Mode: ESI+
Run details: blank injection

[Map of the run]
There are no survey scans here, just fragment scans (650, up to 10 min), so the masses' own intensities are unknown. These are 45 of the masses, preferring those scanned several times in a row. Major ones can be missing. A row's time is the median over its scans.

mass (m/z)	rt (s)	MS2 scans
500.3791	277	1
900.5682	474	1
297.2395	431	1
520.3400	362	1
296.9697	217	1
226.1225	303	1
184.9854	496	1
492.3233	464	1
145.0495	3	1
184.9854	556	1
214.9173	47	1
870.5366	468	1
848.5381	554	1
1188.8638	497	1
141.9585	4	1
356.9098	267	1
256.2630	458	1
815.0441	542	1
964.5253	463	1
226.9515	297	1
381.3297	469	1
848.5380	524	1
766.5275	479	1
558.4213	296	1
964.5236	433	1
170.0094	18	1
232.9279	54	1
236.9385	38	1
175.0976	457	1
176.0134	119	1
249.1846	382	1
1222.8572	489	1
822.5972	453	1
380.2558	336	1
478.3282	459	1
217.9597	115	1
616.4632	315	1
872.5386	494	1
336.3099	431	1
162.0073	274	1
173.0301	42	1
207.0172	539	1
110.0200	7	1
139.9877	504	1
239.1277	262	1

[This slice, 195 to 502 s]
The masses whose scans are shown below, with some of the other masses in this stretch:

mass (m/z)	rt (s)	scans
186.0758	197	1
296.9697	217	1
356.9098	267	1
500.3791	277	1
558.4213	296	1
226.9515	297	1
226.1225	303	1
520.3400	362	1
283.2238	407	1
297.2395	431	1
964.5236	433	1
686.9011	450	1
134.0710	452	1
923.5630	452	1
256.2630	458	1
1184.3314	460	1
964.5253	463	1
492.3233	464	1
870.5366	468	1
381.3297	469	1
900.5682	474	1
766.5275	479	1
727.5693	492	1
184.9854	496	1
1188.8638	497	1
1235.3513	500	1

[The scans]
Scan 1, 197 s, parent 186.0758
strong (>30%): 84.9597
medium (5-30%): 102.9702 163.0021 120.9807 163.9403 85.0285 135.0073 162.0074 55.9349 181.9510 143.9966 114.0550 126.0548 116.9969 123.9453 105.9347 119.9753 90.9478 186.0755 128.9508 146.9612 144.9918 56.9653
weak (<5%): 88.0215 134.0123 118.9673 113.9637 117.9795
Best ion formula, uncertain: C8H12NO4+. This ion alone may not settle the call. Much of the strong signal is not assigned to this ion.

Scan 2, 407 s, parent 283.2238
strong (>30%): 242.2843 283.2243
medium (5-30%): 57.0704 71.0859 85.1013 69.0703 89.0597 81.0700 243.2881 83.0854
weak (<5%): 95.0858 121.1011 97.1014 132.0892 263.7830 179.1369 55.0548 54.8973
Best ion formula, uncertain: C15H32NaO3+. This ion alone may not settle the call.

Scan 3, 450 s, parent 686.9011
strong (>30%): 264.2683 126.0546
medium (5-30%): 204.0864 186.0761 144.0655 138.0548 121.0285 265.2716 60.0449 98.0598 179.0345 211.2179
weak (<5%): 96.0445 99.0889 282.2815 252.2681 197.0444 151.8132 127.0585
Not annotated.

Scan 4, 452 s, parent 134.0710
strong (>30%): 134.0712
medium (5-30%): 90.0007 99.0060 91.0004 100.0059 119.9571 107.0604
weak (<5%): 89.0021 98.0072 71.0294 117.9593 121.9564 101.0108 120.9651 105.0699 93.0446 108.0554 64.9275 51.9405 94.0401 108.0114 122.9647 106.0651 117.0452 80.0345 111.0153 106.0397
Best ion formula, uncertain: C7H8N3+. A better scan would help confirm this.

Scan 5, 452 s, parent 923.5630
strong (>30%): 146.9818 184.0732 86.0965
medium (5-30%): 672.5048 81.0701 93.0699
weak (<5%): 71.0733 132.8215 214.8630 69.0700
Unassigned.

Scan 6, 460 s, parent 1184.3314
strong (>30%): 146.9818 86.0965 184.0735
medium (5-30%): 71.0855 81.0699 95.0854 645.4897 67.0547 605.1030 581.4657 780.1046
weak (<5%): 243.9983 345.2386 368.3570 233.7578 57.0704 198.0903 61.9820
No annotation.

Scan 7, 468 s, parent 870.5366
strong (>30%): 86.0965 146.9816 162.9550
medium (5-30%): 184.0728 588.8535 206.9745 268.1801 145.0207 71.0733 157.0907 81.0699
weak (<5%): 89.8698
Unknown.

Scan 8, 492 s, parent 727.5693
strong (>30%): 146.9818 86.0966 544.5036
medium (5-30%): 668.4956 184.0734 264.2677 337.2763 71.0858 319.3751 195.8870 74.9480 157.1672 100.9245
C39H81N2NaO6P+; most likely C39H81N2O6P as [M+Na]+. No structure assigned.
Peaks: m/z 71.0858 C5H11+; m/z 86.0966 C5H12N+; m/z 146.9818 C2H5NaO4P+; m/z 264.2677 C18H34N+; m/z 544.5036 C34H67NNaO2+ (C5H14NO4P lost); m/z 668.4956 C36H72NNaO6P+ (C3H9N lost)

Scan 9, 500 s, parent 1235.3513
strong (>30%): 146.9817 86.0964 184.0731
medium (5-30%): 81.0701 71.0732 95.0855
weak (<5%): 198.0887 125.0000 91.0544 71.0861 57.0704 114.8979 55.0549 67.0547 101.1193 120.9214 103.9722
Not annotated.

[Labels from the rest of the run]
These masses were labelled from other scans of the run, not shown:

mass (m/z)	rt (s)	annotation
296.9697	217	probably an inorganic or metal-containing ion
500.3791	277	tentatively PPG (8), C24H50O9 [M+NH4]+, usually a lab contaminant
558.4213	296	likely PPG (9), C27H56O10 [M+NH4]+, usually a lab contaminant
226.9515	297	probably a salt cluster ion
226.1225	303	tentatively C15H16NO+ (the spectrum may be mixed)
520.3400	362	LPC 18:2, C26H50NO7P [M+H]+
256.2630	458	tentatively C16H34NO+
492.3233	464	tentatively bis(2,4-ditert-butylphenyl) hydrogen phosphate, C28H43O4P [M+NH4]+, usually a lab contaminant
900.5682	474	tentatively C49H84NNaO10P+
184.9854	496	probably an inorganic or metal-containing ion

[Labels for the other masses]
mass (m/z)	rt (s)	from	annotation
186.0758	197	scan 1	tentatively C8H12NO4+ (the spectrum may be mixed)
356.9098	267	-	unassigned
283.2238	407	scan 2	tentatively C15H32NaO3+
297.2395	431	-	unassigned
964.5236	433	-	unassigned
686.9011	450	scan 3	unassigned
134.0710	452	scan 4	tentatively C7H8N3+
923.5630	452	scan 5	unassigned
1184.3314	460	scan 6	unassigned
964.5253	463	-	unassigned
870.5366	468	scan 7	unassigned
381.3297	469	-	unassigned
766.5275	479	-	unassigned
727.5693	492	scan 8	probably C39H81N2O6P [M+Na]+
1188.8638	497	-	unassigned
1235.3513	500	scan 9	unassigned